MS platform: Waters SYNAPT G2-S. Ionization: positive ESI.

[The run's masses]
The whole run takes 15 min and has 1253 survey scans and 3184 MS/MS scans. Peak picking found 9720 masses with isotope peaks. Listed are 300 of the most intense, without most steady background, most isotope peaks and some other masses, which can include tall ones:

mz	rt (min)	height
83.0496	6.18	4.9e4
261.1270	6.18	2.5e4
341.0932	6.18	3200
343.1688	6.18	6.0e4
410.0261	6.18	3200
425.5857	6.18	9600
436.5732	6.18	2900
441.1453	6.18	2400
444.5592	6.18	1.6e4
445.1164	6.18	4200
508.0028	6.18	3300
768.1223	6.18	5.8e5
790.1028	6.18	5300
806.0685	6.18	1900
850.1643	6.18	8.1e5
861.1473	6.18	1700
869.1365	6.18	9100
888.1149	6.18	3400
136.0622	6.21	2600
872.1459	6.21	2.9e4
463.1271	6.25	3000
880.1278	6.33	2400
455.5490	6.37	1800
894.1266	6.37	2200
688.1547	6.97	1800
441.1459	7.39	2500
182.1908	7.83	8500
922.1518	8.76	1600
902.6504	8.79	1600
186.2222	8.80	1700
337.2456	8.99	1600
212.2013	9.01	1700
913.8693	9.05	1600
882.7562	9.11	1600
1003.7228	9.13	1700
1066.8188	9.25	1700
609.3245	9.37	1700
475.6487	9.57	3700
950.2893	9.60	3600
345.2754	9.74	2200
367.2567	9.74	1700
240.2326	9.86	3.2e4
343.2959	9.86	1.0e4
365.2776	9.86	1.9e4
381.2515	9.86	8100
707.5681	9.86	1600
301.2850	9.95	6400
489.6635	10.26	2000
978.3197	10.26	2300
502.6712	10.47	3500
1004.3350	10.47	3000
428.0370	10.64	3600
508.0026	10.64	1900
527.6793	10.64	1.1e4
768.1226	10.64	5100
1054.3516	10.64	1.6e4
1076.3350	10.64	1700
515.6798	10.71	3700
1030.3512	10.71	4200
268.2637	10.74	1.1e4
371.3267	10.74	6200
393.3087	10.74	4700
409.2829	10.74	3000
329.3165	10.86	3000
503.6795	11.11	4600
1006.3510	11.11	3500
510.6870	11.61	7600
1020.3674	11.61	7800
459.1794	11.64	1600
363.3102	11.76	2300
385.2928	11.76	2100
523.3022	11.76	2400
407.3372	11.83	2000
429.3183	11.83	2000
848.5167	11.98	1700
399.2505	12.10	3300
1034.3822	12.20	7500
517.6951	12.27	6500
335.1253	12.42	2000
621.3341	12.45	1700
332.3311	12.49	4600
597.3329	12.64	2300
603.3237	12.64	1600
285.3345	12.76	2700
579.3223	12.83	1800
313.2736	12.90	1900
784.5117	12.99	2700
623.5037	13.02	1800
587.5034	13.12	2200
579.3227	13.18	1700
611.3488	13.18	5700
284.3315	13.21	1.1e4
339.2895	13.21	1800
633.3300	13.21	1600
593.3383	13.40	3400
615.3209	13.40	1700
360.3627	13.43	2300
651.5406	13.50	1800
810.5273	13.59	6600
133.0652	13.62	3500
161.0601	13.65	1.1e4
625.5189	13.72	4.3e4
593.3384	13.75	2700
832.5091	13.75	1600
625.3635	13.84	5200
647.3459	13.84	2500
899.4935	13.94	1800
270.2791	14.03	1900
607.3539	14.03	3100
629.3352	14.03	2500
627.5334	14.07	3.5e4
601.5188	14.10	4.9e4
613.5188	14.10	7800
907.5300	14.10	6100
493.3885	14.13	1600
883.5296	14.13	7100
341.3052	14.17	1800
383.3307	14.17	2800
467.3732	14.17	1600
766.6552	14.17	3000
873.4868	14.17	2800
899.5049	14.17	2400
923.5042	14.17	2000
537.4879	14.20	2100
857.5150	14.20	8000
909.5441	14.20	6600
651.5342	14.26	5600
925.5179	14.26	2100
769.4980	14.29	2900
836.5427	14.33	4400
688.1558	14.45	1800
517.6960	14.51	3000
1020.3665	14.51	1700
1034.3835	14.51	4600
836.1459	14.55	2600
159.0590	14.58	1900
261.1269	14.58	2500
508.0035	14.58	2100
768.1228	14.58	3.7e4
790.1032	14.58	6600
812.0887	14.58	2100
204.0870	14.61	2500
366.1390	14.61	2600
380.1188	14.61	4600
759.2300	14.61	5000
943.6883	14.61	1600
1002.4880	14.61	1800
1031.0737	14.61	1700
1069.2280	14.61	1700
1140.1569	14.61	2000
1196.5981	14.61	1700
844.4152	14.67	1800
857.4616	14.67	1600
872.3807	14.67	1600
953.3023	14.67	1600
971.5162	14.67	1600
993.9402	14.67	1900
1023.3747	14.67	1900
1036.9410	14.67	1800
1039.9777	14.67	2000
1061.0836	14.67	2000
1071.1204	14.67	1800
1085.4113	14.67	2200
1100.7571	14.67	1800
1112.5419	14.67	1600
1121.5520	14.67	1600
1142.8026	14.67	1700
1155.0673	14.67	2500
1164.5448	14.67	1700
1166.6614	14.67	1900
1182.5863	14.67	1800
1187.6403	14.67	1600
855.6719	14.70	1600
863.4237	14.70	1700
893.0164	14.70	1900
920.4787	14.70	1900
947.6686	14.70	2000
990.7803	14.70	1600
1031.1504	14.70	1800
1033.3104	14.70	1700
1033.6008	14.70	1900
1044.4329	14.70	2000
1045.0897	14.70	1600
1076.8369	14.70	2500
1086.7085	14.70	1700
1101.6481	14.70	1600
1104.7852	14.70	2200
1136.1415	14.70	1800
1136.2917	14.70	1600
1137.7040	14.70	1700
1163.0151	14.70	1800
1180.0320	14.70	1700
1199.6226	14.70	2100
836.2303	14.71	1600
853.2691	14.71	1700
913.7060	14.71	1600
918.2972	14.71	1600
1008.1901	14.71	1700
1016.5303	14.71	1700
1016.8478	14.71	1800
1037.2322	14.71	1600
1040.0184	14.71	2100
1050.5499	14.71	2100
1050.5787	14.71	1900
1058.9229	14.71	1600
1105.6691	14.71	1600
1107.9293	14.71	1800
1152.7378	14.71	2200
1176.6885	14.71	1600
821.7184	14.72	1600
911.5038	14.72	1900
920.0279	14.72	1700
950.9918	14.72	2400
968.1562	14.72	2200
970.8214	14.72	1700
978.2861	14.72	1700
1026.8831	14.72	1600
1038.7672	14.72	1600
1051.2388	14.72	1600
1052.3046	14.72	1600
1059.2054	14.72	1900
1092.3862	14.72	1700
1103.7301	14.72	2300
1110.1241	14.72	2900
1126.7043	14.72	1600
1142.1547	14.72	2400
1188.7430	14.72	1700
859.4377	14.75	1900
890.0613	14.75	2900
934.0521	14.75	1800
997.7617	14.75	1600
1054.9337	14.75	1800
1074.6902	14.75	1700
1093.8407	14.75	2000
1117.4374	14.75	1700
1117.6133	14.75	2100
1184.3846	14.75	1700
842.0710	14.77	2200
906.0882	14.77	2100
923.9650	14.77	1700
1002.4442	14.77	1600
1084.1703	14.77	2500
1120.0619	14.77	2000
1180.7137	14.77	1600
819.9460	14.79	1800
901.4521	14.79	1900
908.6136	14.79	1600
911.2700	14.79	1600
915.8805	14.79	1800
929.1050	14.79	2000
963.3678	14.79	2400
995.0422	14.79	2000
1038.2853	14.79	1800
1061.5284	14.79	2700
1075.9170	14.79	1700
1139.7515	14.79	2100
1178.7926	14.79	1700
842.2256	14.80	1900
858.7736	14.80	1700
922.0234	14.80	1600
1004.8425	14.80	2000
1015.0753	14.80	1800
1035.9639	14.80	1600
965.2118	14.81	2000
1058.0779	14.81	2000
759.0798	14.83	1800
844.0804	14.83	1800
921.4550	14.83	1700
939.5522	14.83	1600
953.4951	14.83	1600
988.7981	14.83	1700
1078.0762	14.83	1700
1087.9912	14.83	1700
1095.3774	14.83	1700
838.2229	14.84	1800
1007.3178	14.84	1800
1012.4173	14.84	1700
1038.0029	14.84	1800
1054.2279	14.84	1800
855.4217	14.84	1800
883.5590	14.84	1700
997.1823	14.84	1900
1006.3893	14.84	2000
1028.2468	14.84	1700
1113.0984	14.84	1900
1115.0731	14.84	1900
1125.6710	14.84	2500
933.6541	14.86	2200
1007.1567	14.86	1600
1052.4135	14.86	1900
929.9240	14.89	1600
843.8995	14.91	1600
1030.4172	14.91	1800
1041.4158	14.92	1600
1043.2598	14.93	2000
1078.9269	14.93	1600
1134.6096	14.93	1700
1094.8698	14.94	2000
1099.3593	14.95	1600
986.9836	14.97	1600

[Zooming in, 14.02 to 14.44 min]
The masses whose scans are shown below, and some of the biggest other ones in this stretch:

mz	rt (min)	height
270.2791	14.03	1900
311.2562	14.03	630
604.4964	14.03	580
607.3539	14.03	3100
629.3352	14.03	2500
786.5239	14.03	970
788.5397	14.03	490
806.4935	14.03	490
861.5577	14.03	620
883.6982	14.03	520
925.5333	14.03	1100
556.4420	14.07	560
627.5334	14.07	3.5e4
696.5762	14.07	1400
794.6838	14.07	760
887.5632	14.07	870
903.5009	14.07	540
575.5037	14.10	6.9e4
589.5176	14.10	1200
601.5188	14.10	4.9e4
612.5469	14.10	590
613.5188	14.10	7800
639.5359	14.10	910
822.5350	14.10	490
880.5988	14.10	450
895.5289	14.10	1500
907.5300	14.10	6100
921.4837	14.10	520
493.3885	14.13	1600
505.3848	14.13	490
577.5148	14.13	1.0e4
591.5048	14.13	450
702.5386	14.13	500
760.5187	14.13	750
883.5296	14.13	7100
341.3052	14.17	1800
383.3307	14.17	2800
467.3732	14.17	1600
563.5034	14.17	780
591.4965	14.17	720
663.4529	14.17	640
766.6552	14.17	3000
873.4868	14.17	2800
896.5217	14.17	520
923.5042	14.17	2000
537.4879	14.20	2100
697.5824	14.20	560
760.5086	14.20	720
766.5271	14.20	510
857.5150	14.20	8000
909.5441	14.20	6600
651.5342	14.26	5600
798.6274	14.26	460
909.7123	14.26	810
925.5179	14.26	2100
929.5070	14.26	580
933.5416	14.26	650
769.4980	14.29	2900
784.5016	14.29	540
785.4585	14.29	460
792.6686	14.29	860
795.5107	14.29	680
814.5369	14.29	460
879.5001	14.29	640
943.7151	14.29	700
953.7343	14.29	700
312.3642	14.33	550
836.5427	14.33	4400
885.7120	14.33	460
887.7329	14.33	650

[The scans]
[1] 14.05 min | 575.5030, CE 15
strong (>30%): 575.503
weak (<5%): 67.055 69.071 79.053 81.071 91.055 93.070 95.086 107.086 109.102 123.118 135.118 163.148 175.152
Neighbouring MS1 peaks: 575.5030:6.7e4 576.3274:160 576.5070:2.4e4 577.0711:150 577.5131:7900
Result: Ion C37H67O4+, likely [M+H-H2O]+ of C37H68O5; structure open. Class: Glycerolipids.
Assigned peaks:
- 67.055 C5H7+
- 69.071 C5H9+
- 79.053 C6H7+
- 81.071 C6H9+
- 91.055 C7H7+
- 93.070 C7H9+
- 95.086 C7H11+
- 107.086 C8H11+
- 109.102 C8H13+
- 123.118 C9H15+
- 135.118 C10H15+
- 163.148 C12H19+
- 575.503 C37H67O4+ (precursor)

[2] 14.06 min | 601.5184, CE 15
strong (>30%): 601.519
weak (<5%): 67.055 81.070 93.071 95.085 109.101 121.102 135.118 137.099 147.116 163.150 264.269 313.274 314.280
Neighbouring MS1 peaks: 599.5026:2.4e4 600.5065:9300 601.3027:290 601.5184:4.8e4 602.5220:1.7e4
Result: Ion formula probably C39H69O4+.
Assigned peaks:
- 67.055 C5H7+
- 81.070 C6H9+
- 93.071 C7H9+
- 95.085 C7H11+
- 109.101 C8H13+
- 121.102 C9H13+
- 135.118 C10H15+
- 147.116 C11H15+
- 313.274 C19H37O3+
- 601.519 C39H69O4+ (precursor)

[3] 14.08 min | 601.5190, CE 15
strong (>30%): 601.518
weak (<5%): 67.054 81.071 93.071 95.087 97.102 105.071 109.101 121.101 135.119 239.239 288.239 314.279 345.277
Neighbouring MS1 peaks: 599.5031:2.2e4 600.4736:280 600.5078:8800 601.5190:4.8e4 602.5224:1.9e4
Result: Ion formula probably C39H69O4+.
Assigned peaks:
- 67.054 C5H7+
- 81.071 C6H9+
- 93.071 C7H9+
- 95.087 C7H11+
- 97.102 C7H13+
- 105.071 C8H9+
- 109.101 C8H13+
- 121.101 C9H13+
- 345.277 C23H37O2+
- 601.518 C39H69O4+ (precursor)

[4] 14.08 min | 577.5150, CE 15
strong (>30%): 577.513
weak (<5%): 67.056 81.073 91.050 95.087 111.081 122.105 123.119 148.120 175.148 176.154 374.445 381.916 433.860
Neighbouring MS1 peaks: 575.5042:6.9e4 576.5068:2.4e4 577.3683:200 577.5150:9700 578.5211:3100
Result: Ion formula probably C37H69O4+. A better scan would help confirm this.

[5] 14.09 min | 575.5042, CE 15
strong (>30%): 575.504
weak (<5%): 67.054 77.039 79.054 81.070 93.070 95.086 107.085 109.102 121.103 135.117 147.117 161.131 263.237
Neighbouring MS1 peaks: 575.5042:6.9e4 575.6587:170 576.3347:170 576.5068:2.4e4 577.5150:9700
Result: Ion formula probably C37H67O4+. A better scan would help confirm this.
Assigned peaks:
- 67.054 C5H7+
- 77.039 C6H5+
- 79.054 C6H7+
- 81.070 C6H9+
- 93.070 C7H9+
- 95.086 C7H11+
- 107.085 C8H11+
- 109.102 C8H13+
- 121.103 C9H13+
- 135.117 C10H15+
- 147.117 C11H15+
- 161.131 C12H17+
- 263.237 C18H31O+
- 575.504 C37H67O4+ (precursor)

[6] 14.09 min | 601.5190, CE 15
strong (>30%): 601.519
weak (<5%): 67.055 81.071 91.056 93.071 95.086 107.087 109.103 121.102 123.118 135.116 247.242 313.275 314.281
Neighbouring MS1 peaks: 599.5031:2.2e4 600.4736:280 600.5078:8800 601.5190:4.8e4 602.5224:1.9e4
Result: Ion formula probably C39H69O4+.
Assigned peaks:
- 67.055 C5H7+
- 81.071 C6H9+
- 93.071 C7H9+
- 95.086 C7H11+
- 121.102 C9H13+
- 123.118 C9H15+
- 135.116 C10H15+
- 247.242 C18H31+
- 313.275 C19H37O3+
- 601.519 C39H69O4+ (precursor)

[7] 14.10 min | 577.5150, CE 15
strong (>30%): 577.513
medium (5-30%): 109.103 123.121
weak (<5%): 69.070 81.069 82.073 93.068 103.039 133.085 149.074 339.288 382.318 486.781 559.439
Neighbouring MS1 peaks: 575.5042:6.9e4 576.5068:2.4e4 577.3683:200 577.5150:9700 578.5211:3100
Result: The ion is C37H69O4+. A better scan would help confirm this.

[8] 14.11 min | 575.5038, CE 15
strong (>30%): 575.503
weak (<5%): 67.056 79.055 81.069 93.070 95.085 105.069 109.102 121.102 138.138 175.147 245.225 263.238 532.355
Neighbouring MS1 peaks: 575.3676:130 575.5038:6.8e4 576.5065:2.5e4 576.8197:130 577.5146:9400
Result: Ion formula probably C37H67O4+. A better scan would help confirm this.
Assigned peaks:
- 67.056 C5H7+
- 79.055 C6H7+
- 81.069 C6H9+
- 93.070 C7H9+
- 95.085 C7H11+
- 105.069 C8H9+
- 109.102 C8H13+
- 121.102 C9H13+
- 175.147 C13H19+
- 245.225 C18H29+
- 263.238 C18H31O+
- 575.503 C37H67O4+ (precursor)

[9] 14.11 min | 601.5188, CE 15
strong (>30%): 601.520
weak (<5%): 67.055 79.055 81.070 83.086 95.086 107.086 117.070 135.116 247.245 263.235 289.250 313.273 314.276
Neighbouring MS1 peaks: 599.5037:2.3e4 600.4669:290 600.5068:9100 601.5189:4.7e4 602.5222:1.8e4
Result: Ion formula probably C39H69O4+.
Assigned peaks:
- 67.055 C5H7+
- 79.055 C6H7+
- 81.070 C6H9+
- 83.086 C6H11+
- 95.086 C7H11+
- 107.086 C8H11+
- 117.070 C9H9+
- 135.116 C10H15+
- 263.235 C18H31O+
- 289.250 C20H33O+
- 313.273 C19H37O3+
- 601.520 C39H69O4+ (precursor)

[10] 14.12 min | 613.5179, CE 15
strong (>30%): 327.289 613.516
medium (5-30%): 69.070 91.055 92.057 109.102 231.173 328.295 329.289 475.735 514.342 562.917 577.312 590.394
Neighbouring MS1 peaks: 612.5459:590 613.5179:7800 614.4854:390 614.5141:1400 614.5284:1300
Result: No annotation.

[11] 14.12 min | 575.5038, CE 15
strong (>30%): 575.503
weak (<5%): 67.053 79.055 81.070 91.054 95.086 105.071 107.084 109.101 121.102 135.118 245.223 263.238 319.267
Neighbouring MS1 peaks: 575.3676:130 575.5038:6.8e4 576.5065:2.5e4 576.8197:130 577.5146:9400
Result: Ion formula probably C37H67O4+. A better scan would help confirm this.
Assigned peaks:
- 67.053 C5H7+
- 79.055 C6H7+
- 81.070 C6H9+
- 91.054 C7H7+
- 95.086 C7H11+
- 105.071 C8H9+
- 107.084 C8H11+
- 109.101 C8H13+
- 121.102 C9H13+
- 135.118 C10H15+
- 245.223 C18H29+
- 263.238 C18H31O+
- 575.503 C37H67O4+ (precursor)

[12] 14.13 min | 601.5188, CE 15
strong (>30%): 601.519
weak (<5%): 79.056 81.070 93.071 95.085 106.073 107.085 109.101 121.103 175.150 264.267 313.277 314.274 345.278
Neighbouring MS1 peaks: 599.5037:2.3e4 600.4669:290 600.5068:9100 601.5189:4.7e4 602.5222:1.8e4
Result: Ion formula probably C39H69O4+.
Assigned peaks:
- 79.056 C6H7+
- 81.070 C6H9+
- 93.071 C7H9+
- 95.085 C7H11+
- 107.085 C8H11+
- 109.101 C8H13+
- 345.278 C23H37O2+
- 601.519 C39H69O4+ (precursor)

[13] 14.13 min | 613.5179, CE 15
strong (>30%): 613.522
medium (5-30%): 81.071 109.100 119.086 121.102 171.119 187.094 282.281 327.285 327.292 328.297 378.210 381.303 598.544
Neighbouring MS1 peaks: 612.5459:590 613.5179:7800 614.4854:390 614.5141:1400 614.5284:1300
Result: Ion formula probably C40H69O4+. A better scan would help confirm this.

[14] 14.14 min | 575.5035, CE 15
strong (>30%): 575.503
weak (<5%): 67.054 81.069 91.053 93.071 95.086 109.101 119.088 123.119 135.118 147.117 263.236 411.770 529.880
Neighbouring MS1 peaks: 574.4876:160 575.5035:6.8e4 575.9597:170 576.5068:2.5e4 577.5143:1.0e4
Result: Ion formula probably C37H67O4+. A better scan would help confirm this.

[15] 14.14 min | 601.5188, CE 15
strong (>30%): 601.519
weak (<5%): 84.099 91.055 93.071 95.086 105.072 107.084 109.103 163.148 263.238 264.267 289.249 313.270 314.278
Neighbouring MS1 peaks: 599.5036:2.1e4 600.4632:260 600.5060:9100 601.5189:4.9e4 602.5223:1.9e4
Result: Ion formula probably C39H69O4+.
Assigned peaks:
- 91.055 C7H7+
- 93.071 C7H9+
- 95.086 C7H11+
- 107.084 C8H11+
- 163.148 C12H19+
- 263.238 C18H31O+
- 289.249 C20H33O+
- 313.270 C19H37O3+
- 601.519 C39H69O4+ (precursor)

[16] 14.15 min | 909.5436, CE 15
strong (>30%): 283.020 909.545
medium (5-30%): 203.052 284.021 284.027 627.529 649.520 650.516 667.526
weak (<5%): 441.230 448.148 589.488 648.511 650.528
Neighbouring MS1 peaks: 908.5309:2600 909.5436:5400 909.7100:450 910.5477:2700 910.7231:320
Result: Ion C47H83NaO13P+, likely [M+Na]+ of C47H83O13P; structure open. Class: Glycerophospholipids.

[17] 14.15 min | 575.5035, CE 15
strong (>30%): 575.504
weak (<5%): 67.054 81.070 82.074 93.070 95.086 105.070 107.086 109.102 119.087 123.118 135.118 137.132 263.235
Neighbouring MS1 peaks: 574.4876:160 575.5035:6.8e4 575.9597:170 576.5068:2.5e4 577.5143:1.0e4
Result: Ion formula probably C37H67O4+. A better scan would help confirm this.
Assigned peaks:
- 67.054 C5H7+
- 81.070 C6H9+
- 93.070 C7H9+
- 95.086 C7H11+
- 105.070 C8H9+
- 107.086 C8H11+
- 109.102 C8H13+
- 119.087 C9H11+
- 123.118 C9H15+
- 137.132 C10H17+
- 263.235 C18H31O+
- 575.504 C37H67O4+ (precursor)

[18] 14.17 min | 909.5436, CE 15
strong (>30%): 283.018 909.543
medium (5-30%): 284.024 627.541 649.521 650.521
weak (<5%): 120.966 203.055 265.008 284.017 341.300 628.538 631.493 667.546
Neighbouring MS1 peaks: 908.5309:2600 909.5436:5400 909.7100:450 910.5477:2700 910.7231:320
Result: Ion C47H83NaO13P+, likely [M+Na]+ of C47H83O13P; structure open. Class: Glycerophospholipids.
Assigned peaks:
- 120.966 C2H2O4P+
- 203.055 C8H11O6+
- 341.300 C21H41O3+
- 909.543 C47H83NaO13P+ (precursor)

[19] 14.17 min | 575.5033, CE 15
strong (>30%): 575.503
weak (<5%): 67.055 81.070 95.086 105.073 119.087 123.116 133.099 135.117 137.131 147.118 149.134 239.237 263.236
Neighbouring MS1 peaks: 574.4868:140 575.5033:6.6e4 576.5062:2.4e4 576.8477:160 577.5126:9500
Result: Ion formula probably C37H67O4+. A better scan would help confirm this.
Assigned peaks:
- 67.055 C5H7+
- 81.070 C6H9+
- 95.086 C7H11+
- 119.087 C9H11+
- 123.116 C9H15+
- 133.099 C10H13+
- 135.117 C10H15+
- 137.131 C10H17+
- 239.237 C16H31O+
- 263.236 C18H31O+
- 575.503 C37H67O4+ (precursor)

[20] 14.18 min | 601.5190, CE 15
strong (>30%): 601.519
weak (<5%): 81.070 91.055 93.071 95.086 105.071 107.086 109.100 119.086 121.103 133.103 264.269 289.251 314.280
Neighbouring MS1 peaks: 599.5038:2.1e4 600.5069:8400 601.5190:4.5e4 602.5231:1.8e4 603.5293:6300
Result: Ion C39H69O4+, likely [M+H-H2O]+ of C39H70O5; structure open.
Assigned peaks:
- 81.070 C6H9+
- 91.055 C7H7+
- 93.071 C7H9+
- 95.086 C7H11+
- 105.071 C8H9+
- 107.086 C8H11+
- 109.100 C8H13+
- 119.086 C9H11+
- 289.251 C20H33O+
- 601.519 C39H69O4+ (precursor)

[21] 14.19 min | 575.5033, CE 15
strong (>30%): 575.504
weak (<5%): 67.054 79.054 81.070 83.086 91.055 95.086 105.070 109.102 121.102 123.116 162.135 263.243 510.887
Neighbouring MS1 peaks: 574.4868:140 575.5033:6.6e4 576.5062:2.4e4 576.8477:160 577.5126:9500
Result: Ion formula probably C37H67O4+. A better scan would help confirm this.
Assigned peaks:
- 67.054 C5H7+
- 79.054 C6H7+
- 81.070 C6H9+
- 83.086 C6H11+
- 91.055 C7H7+
- 95.086 C7H11+
- 105.070 C8H9+
- 109.102 C8H13+
- 121.102 C9H13+
- 123.116 C9H15+
- 575.504 C37H67O4+ (precursor)

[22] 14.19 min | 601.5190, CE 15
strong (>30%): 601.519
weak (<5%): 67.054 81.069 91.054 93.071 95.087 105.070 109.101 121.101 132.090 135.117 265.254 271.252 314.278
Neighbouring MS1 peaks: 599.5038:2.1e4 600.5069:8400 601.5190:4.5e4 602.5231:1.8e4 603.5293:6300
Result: Ion formula probably C39H69O4+.
Assigned peaks:
- 67.054 C5H7+
- 81.069 C6H9+
- 91.054 C7H7+
- 93.071 C7H9+
- 95.087 C7H11+
- 105.070 C8H9+
- 109.101 C8H13+
- 121.101 C9H13+
- 135.117 C10H15+
- 265.254 C18H33O+
- 601.519 C39H69O4+ (precursor)

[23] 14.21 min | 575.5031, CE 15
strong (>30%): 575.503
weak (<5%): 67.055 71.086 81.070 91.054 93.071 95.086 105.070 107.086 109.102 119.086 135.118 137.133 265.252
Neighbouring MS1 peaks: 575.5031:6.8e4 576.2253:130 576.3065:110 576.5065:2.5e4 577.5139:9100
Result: Ion C37H67O4+, likely [M+H-H2O]+ of C37H68O5; structure open. Class: Glycerolipids.
Assigned peaks:
- 67.055 C5H7+
- 71.086 C5H11+
- 81.070 C6H9+
- 91.054 C7H7+
- 93.071 C7H9+
- 95.086 C7H11+
- 105.070 C8H9+
- 107.086 C8H11+
- 109.102 C8H13+
- 119.086 C9H11+
- 135.118 C10H15+
- 137.133 C10H17+
- 265.252 C18H33O+
- 575.503 C37H67O4+ (precursor)

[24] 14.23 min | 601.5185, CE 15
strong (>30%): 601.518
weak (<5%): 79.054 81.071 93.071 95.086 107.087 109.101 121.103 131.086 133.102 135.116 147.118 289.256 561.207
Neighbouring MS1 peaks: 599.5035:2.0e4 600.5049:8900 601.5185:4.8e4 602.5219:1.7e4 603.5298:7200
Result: Ion formula probably C39H69O4+. A better scan would help confirm this.
Assigned peaks:
- 79.054 C6H7+
- 81.071 C6H9+
- 93.071 C7H9+
- 95.086 C7H11+
- 109.101 C8H13+
- 131.086 C10H11+
- 133.102 C10H13+
- 135.116 C10H15+
- 147.118 C11H15+
- 601.518 C39H69O4+ (precursor)

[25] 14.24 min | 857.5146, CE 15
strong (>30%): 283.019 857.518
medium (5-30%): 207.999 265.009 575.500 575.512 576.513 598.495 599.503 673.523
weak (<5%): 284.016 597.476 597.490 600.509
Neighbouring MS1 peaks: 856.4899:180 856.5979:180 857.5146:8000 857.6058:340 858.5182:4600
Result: Ion C43H79NaO13P+, likely [M+Na]+ of C43H79O13P; structure open. Class: Glycerophospholipids.

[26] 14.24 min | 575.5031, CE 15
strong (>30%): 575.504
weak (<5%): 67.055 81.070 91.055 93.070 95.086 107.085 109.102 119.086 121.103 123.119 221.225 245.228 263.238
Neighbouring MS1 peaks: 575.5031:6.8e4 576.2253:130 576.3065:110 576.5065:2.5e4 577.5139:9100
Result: Ion formula probably C37H67O4+. A better scan would help confirm this.
Assigned peaks:
- 67.055 C5H7+
- 81.070 C6H9+
- 91.055 C7H7+
- 93.070 C7H9+
- 95.086 C7H11+
- 107.085 C8H11+
- 109.102 C8H13+
- 119.086 C9H11+
- 221.225 C16H29+
- 245.228 C18H29+
- 263.238 C18H31O+
- 575.504 C37H67O4+ (precursor)

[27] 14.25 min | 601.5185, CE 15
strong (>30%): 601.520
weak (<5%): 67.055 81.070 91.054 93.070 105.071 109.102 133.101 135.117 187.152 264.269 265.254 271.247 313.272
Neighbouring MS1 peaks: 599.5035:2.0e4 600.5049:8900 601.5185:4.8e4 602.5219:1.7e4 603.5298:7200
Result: Ion formula probably C39H69O4+.
Assigned peaks:
- 67.055 C5H7+
- 81.070 C6H9+
- 91.054 C7H7+
- 93.070 C7H9+
- 105.071 C8H9+
- 109.102 C8H13+
- 133.101 C10H13+
- 135.117 C10H15+
- 265.254 C18H33O+
- 313.272 C19H37O3+
- 601.520 C39H69O4+ (precursor)

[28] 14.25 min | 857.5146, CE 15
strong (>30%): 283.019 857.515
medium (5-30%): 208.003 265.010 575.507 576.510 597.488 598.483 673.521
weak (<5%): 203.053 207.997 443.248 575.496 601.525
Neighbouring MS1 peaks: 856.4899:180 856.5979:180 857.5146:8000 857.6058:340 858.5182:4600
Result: Ion C43H79NaO13P+, likely [M+Na]+ of C43H79O13P; structure open. Class: Glycerophospholipids.
Assigned peaks:
- 575.507 C37H67O4+
- 857.515 C43H79NaO13P+ (precursor)

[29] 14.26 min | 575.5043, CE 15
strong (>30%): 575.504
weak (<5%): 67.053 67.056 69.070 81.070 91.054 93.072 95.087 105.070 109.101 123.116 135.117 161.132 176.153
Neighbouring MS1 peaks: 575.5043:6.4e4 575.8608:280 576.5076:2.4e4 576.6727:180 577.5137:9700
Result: Ion formula probably C37H67O4+. A better scan would help confirm this.
Assigned peaks:
- 67.053 C5H7+
- 69.070 C5H9+
- 81.070 C6H9+
- 91.054 C7H7+
- 95.087 C7H11+
- 105.070 C8H9+
- 109.101 C8H13+
- 123.116 C9H15+
- 135.117 C10H15+
- 161.132 C12H17+
- 575.504 C37H67O4+ (precursor)

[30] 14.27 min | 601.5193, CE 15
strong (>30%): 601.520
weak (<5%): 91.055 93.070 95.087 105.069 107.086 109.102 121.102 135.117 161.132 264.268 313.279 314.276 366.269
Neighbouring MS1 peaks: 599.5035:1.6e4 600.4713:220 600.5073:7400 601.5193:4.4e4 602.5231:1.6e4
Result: Ion formula probably C39H69O4+.
Assigned peaks:
- 91.055 C7H7+
- 93.070 C7H9+
- 95.087 C7H11+
- 105.069 C8H9+
- 107.086 C8H11+
- 109.102 C8H13+
- 121.102 C9H13+
- 135.117 C10H15+
- 161.132 C12H17+
- 601.520 C39H69O4+ (precursor)

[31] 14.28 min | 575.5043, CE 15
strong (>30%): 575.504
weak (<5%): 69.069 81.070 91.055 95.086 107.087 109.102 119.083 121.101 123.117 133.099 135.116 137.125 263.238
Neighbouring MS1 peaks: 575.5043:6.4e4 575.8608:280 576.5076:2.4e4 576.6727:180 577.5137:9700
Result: Ion C37H67O4+, likely [M+H-H2O]+ of C37H68O5; structure open. Class: Glycerolipids.
Assigned peaks:
- 69.069 C5H9+
- 81.070 C6H9+
- 91.055 C7H7+
- 95.086 C7H11+
- 107.087 C8H11+
- 109.102 C8H13+
- 121.101 C9H13+
- 123.117 C9H15+
- 133.099 C10H13+
- 135.116 C10H15+
- 263.238 C18H31O+
- 575.504 C37H67O4+ (precursor)

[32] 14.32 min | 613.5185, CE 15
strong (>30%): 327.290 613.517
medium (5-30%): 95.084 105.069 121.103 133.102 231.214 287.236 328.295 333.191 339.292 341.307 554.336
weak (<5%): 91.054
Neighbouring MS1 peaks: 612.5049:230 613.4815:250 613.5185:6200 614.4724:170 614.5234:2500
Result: Ion formula probably C40H69O4+.
Assigned peaks:
- 91.054 C7H7+
- 95.084 C7H11+
- 105.069 C8H9+
- 133.102 C10H13+
- 287.236 C20H31O+
- 327.290 C20H39O3+
- 339.292 C21H39O3+
- 341.307 C21H41O3+
- 613.517 C40H69O4+ (precursor)

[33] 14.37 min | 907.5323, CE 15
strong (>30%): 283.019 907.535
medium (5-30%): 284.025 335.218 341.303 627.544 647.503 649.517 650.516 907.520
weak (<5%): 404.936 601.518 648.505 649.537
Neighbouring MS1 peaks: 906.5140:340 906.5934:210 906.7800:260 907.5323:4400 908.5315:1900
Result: Probably PI 38:5, C47H81O13P, as [M+Na]+.
Assigned peaks:
- 341.303 C21H41O3+
- 907.520 C47H81NaO13P+ (precursor)
- 907.535 C47H81NaO13P+ (precursor)

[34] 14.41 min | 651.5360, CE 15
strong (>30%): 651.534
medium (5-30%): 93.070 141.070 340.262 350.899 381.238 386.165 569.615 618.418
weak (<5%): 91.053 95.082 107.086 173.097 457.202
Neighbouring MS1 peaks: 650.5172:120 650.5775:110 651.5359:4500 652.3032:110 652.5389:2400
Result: No confident match or formula.

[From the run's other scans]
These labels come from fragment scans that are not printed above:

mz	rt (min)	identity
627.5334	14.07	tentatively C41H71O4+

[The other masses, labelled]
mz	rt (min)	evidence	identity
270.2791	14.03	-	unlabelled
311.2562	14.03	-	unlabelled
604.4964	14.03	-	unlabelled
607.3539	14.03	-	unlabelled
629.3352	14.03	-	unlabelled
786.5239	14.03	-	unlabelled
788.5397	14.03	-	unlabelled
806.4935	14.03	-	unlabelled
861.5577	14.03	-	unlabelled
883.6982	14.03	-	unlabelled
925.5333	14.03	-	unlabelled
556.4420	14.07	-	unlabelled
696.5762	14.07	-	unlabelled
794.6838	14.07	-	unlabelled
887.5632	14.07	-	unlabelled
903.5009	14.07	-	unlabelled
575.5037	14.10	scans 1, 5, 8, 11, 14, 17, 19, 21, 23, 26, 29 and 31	probably C37H68O5 [M+H-H2O]+
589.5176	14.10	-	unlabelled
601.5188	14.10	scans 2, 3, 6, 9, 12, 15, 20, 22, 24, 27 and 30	probably C39H70O5 [M+H-H2O]+
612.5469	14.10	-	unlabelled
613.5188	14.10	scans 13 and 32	tentatively C40H69O4+
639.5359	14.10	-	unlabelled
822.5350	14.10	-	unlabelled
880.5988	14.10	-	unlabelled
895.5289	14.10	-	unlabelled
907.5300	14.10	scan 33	likely PI 38:5, C47H81O13P [M+Na]+
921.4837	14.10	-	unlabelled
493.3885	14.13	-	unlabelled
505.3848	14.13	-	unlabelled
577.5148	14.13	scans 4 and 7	tentatively C37H69O4+
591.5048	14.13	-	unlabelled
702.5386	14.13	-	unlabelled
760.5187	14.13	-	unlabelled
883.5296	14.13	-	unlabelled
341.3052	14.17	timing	probably an in-source fragment of the molecule that gives 907.5300 (likely PI 38:5)
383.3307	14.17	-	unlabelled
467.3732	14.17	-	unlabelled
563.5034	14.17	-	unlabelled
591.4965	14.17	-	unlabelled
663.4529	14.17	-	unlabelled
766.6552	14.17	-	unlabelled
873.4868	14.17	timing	probably [M+K]+ of the molecule that gives 857.5150 (C43H79O13P)
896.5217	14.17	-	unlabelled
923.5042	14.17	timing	probably [M+K]+ of the molecule that gives 907.5300 (likely PI 38:5)
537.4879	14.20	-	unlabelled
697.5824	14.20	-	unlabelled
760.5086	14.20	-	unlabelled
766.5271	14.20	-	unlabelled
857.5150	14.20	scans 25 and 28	probably C43H79O13P [M+Na]+
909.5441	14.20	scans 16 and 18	probably C47H83O13P [M+Na]+
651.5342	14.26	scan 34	unlabelled
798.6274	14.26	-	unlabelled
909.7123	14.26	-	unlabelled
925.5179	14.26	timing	probably [M+K]+ of the molecule that gives 909.5441 (C47H83O13P)
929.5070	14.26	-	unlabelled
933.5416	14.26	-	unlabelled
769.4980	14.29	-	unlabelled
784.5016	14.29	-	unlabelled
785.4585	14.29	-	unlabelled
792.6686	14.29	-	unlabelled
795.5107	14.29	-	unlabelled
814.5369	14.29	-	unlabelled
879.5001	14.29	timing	probably [M+2Na-H]+ of the molecule that gives 857.5150 (C43H79O13P)
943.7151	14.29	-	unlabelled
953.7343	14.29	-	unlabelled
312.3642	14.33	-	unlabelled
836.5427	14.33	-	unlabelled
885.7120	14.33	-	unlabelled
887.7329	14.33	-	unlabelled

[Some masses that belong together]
- At 14.10 min, 3 masses probably come from one molecule, likely PI 38:5 (C47H81O13P): 907.5300 [M+Na]+, 923.5042 [M+K]+ and 341.3052 fragment.
- At 14.20 min, 3 masses probably come from one molecule, C43H79O13P: 857.5150 [M+Na]+, 873.4868 [M+K]+ and 879.5001 [M+2Na-H]+.
- At 14.20 min, 2 masses probably come from one molecule, C47H83O13P: 909.5441 [M+Na]+ and 925.5179 [M+K]+.